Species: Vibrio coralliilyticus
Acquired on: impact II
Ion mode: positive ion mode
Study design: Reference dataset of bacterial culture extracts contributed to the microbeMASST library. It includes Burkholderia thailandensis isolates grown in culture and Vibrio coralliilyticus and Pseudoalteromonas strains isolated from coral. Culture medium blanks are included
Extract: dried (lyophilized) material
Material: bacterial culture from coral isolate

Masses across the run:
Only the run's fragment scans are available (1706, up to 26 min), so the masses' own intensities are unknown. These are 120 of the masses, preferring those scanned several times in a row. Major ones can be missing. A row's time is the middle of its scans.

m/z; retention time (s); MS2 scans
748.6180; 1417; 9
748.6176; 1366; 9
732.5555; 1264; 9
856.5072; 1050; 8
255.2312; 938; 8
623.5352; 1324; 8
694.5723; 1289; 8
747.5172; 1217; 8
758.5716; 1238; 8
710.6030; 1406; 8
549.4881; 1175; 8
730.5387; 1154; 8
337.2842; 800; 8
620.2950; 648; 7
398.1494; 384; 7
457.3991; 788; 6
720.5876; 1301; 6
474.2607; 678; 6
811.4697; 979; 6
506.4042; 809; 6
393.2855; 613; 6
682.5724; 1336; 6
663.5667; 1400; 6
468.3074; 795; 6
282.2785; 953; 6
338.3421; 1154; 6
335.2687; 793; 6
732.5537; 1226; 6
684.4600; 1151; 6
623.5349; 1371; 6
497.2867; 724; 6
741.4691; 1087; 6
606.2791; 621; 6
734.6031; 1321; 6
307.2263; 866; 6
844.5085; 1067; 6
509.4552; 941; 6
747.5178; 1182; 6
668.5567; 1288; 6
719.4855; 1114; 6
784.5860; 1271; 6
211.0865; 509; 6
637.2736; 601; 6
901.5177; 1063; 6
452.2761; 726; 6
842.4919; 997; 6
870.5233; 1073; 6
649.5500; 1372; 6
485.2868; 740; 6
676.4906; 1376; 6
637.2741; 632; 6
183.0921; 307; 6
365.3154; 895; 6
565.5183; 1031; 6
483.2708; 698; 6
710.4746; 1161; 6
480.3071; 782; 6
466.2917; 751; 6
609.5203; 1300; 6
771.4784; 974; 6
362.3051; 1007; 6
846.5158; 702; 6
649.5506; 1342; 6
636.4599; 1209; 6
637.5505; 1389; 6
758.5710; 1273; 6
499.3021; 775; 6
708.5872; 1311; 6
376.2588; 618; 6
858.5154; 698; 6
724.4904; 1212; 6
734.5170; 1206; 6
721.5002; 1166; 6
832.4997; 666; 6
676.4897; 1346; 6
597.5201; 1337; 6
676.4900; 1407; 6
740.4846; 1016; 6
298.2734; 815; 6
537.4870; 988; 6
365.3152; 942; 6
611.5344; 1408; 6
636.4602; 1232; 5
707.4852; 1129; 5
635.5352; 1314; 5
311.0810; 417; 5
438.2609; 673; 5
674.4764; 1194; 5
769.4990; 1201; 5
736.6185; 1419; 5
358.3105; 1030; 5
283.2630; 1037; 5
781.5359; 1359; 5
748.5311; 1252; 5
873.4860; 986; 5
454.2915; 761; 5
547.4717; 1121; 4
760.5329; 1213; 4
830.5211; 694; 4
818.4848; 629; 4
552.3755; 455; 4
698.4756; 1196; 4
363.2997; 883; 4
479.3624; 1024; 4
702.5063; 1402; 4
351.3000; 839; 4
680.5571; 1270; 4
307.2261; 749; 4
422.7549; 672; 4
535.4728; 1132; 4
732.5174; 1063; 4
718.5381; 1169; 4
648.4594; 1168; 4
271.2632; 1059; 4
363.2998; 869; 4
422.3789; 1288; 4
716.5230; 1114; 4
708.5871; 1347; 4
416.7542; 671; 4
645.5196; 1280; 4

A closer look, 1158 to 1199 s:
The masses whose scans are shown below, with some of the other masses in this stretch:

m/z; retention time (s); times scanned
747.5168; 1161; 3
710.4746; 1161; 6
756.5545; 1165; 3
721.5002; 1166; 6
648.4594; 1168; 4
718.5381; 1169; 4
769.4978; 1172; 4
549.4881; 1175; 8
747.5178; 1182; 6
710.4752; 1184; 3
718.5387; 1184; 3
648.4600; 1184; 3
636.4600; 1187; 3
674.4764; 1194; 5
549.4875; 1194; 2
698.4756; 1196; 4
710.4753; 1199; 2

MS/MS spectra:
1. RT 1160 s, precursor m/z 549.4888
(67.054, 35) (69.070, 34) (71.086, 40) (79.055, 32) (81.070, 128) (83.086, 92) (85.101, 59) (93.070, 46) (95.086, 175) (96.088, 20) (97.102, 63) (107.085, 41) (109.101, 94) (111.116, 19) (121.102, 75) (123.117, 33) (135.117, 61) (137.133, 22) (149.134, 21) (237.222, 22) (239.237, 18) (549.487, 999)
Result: C35H65O4+; most likely C35H66O5 as [M+H-H2O]+. No structure assigned. Estimated probability 0.92. Class: Glycerolipids.
Peaks: 549.487 precursor; 239.237 C16H31O+; 237.222 C16H29O+; 137.133 C10H17+; 135.117 C10H15+; 123.117 C9H15+; 121.102 C9H13+; 111.116 C8H15+; 109.101 C8H13+; 107.085 C8H11+; 97.102 C7H13+; 95.086 C7H11+; 93.070 C7H9+; 85.101 C6H13+; 83.086 C6H11+; 81.070 C6H9+; 79.055 C6H7+; 71.086 C5H11+; 69.070 C5H9+; 67.054 C5H7+

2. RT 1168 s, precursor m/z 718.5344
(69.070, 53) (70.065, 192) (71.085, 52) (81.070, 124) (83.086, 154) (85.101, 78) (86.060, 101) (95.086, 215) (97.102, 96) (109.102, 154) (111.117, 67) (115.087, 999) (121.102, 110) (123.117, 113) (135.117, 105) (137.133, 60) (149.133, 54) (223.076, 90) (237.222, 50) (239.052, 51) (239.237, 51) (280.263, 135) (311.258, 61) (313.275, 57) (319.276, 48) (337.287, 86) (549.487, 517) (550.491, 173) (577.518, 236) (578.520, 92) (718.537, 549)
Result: Ion formula C39H77NO8P+; adduct and structure open. Estimated probability 0.96. Class: Glycerophospholipids.
Peaks: 718.537 precursor; 577.518 C37H69O4+; 549.487 C35H65O4+; 313.275 C19H37O3+; 311.258 C19H35O3+; 280.263 C18H34NO+; 239.237 C16H31O+; 237.222 C16H29O+; 223.076 C15H11O2+; 149.133 C11H17+; 137.133 C10H17+; 135.117 C10H15+; 123.117 C9H15+; 121.102 C9H13+; 111.117 C8H15+; 109.102 C8H13+; 97.102 C7H13+; 95.086 C7H11+; 86.060 C4H8NO+; 85.101 C6H13+; 83.086 C6H11+; 81.070 C6H9+; 71.085 C5H11+; 70.065 C4H8N+; 69.070 C5H9+

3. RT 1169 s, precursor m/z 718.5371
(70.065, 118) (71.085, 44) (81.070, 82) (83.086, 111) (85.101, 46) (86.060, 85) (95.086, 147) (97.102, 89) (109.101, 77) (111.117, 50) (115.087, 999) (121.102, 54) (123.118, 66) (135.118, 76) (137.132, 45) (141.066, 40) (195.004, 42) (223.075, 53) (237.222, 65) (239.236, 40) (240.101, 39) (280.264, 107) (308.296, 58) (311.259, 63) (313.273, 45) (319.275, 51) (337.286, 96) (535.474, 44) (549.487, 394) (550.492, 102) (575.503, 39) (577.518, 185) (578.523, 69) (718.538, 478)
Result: Ion formula C39H77NO8P+; adduct and structure open. A better scan would help confirm this.

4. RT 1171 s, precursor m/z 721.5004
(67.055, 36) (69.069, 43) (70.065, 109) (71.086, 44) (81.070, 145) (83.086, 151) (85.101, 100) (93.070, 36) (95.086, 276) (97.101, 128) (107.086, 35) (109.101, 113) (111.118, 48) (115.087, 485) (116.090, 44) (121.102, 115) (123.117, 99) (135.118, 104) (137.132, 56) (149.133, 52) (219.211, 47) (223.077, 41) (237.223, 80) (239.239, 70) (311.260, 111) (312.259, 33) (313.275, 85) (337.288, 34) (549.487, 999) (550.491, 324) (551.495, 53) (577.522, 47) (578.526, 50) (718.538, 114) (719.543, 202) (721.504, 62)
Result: Small ions: 149.133 C11H17+, 137.132 C10H17+, 135.118 C10H15+, 123.117 C9H15+, 121.102 C9H13+, 115.087 C5H11N2O+, 109.101 C8H13+, 97.101 C7H13+, 95.086 C7H11+, 85.101 C6H13+, 83.086 C6H11+, 81.070 C6H9+, 70.065 C4H8N+.

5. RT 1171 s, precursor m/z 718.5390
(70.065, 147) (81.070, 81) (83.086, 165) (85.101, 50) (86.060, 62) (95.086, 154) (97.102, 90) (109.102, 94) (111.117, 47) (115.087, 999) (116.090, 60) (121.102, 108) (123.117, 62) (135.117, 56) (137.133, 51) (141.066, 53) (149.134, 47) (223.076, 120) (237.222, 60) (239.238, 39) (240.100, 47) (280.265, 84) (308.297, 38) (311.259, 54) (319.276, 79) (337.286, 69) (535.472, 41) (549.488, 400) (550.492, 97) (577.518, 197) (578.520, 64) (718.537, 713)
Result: Ion formula C39H77NO8P+; adduct and structure open. Estimated probability 0.96. Class: Glycerophospholipids.
Peaks: 718.537 precursor; 577.518 C37H69O4+; 549.488 C35H65O4+; 535.472 C34H63O4+; 337.286 C18H42O3P+; 311.259 C19H35O3+; 280.265 C18H34NO+; 237.222 C16H29O+; 223.076 C15H11O2+; 137.133 C10H17+; 135.117 C10H15+; 123.117 C9H15+; 121.102 C9H13+; 111.117 C8H15+; 109.102 C8H13+; 97.102 C7H13+; 95.086 C7H11+; 86.060 C4H8NO+; 85.101 C6H13+; 83.086 C6H11+; 81.070 C6H9+; 70.065 C4H8N+

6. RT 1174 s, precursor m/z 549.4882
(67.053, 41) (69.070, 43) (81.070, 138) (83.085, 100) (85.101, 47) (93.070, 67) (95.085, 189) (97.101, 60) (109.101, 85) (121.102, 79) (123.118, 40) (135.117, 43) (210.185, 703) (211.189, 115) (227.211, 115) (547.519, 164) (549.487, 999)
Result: Tentative composition C35H65O4+.

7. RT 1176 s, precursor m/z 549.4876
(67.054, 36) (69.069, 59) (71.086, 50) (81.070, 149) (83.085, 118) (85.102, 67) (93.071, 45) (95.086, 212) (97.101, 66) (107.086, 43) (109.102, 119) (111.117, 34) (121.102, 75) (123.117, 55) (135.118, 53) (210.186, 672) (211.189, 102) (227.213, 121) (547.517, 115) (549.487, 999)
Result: Tentative composition C35H65O4+.

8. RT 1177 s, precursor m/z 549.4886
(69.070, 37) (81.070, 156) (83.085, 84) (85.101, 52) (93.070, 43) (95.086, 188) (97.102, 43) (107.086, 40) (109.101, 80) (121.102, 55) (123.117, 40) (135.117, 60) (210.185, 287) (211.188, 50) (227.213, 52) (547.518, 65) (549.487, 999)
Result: Tentative composition C35H65O4+. Estimated probability 0.75.
Peaks: 549.487 precursor; 135.117 C10H15+; 123.117 C9H15+; 121.102 C9H13+; 109.101 C8H13+; 107.086 C8H11+; 97.102 C7H13+; 95.086 C7H11+; 93.070 C7H9+; 85.101 C6H13+; 83.085 C6H11+; 81.070 C6H9+; 69.070 C5H9+

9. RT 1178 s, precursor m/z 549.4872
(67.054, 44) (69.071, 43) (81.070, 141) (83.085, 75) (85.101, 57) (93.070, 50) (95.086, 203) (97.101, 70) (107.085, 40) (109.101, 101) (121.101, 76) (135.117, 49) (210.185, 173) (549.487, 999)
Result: Tentative composition C35H65O4+. Estimated probability 0.75.
Peaks: 549.487 precursor; 135.117 C10H15+; 121.101 C9H13+; 109.101 C8H13+; 107.085 C8H11+; 97.101 C7H13+; 95.086 C7H11+; 93.070 C7H9+; 85.101 C6H13+; 83.085 C6H11+; 81.070 C6H9+; 69.071 C5H9+; 67.054 C5H7+

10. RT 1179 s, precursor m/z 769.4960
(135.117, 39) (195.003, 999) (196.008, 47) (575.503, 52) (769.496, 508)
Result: C40H75NaO10P+; most likely C40H75O10P as [M+Na]+. No structure assigned. Estimated probability 0.82. Class: Glycerophospholipids.
Peaks: 769.496 precursor; 195.003 C3H9NaO6P+

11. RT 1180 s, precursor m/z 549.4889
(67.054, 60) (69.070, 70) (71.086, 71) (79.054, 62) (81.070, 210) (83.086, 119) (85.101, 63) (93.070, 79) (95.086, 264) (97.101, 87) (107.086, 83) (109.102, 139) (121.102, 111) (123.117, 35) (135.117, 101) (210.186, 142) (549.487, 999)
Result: Tentative composition C35H65O4+. Estimated probability 0.75.
Peaks: 549.487 precursor; 135.117 C10H15+; 123.117 C9H15+; 121.102 C9H13+; 107.086 C8H11+; 97.101 C7H13+; 95.086 C7H11+; 93.070 C7H9+; 85.101 C6H13+; 83.086 C6H11+; 81.070 C6H9+; 79.054 C6H7+; 71.086 C5H11+; 69.070 C5H9+; 67.054 C5H7+

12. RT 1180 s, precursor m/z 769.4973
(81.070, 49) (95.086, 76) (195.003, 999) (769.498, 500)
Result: C40H75NaO10P+; most likely C40H75O10P as [M+Na]+. No structure assigned. Estimated probability 0.82. Class: Glycerophospholipids.
Peaks: 769.498 precursor; 195.003 C3H9NaO6P+; 95.086 C7H11+; 81.070 C6H9+

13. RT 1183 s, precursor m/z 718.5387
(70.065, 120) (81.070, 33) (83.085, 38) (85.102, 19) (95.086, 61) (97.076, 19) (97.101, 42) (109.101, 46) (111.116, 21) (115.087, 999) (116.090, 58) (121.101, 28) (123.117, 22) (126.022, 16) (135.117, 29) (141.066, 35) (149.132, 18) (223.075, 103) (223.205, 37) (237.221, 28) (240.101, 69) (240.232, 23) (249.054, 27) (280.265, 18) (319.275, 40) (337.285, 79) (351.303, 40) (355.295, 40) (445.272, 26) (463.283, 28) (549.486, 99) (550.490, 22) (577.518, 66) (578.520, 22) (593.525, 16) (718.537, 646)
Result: Ion formula C39H77NO8P+; adduct and structure open. A better scan would help confirm this.

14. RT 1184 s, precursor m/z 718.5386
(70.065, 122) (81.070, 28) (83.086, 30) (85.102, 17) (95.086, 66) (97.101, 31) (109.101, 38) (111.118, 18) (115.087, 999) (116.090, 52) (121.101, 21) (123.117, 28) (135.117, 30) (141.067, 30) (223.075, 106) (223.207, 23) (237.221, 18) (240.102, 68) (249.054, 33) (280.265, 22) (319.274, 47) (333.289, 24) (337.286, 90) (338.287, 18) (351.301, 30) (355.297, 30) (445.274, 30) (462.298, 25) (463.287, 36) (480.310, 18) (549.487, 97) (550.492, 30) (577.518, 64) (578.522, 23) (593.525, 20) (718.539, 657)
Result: Ion formula C39H77NO8P+; adduct and structure open. A better scan would help confirm this. Much of the strong signal is not assigned to this ion.

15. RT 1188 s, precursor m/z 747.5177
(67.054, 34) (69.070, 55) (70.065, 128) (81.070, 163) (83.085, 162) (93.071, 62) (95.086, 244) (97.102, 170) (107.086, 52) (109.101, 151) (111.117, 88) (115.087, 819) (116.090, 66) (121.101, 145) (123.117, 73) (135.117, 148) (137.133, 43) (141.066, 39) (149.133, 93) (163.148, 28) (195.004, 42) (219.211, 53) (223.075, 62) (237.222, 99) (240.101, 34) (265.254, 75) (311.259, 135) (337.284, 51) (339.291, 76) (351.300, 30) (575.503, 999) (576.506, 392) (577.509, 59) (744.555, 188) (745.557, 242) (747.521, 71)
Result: Small ions: 149.133 C11H17+, 135.117 C10H15+, 123.117 C9H15+, 121.101 C9H13+, 115.087 C5H11N2O+, 111.117 C8H15+, 109.101 C8H13+, 107.086 C8H11+, 97.102 C7H13+, 95.086 C7H11+, 93.071 C7H9+, 83.085 C6H11+, 81.070 C6H9+, 70.065 C4H8N+, 69.070 C5H9+.

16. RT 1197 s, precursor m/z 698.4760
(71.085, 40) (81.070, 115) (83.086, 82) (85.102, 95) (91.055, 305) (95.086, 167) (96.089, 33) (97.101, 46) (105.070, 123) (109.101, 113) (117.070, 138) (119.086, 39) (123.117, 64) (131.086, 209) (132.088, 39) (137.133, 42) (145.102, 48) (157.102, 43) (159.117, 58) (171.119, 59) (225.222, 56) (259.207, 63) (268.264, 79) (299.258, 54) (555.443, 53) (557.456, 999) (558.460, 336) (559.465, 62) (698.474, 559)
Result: Fragments are those of a phosphatidylethanolamine. Mass fits PE 33:4, C38H68NO8P, as [M+H]+.
Peaks: 698.474 precursor; 557.456 C36H61O4+; 555.443 C36H59O4+; 299.258 C18H35O3+; 268.264 C17H34NO+; 259.207 C18H27O+; 225.222 C15H29O+; 159.117 C12H15+; 157.102 C12H13+; 145.102 C11H13+; 137.133 C10H17+; 131.086 C10H11+; 123.117 C9H15+; 117.070 C9H9+; 109.101 C8H13+; 105.070 C8H9+; 97.101 C7H13+; 95.086 C7H11+; 91.055 C7H7+; 85.102 C6H13+; 83.086 C6H11+; 81.070 C6H9+

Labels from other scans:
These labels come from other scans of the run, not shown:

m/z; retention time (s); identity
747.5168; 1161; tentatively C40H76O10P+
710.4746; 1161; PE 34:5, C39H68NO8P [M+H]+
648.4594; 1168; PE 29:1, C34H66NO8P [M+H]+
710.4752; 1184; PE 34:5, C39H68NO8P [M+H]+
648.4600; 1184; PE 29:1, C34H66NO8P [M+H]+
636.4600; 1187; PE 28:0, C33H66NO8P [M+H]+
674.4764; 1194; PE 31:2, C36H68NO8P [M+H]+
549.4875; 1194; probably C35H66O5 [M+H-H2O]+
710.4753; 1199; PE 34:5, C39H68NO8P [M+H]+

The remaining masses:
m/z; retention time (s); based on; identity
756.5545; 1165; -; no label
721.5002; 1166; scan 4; no label
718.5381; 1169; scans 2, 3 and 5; C39H77NO8P+
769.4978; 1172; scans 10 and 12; probably C40H75O10P [M+Na]+
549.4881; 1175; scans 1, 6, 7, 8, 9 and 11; probably C35H66O5 [M+H-H2O]+
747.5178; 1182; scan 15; no label
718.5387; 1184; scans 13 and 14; probably C39H77NO8P+
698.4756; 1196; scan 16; PE 33:4, C38H68NO8P [M+H]+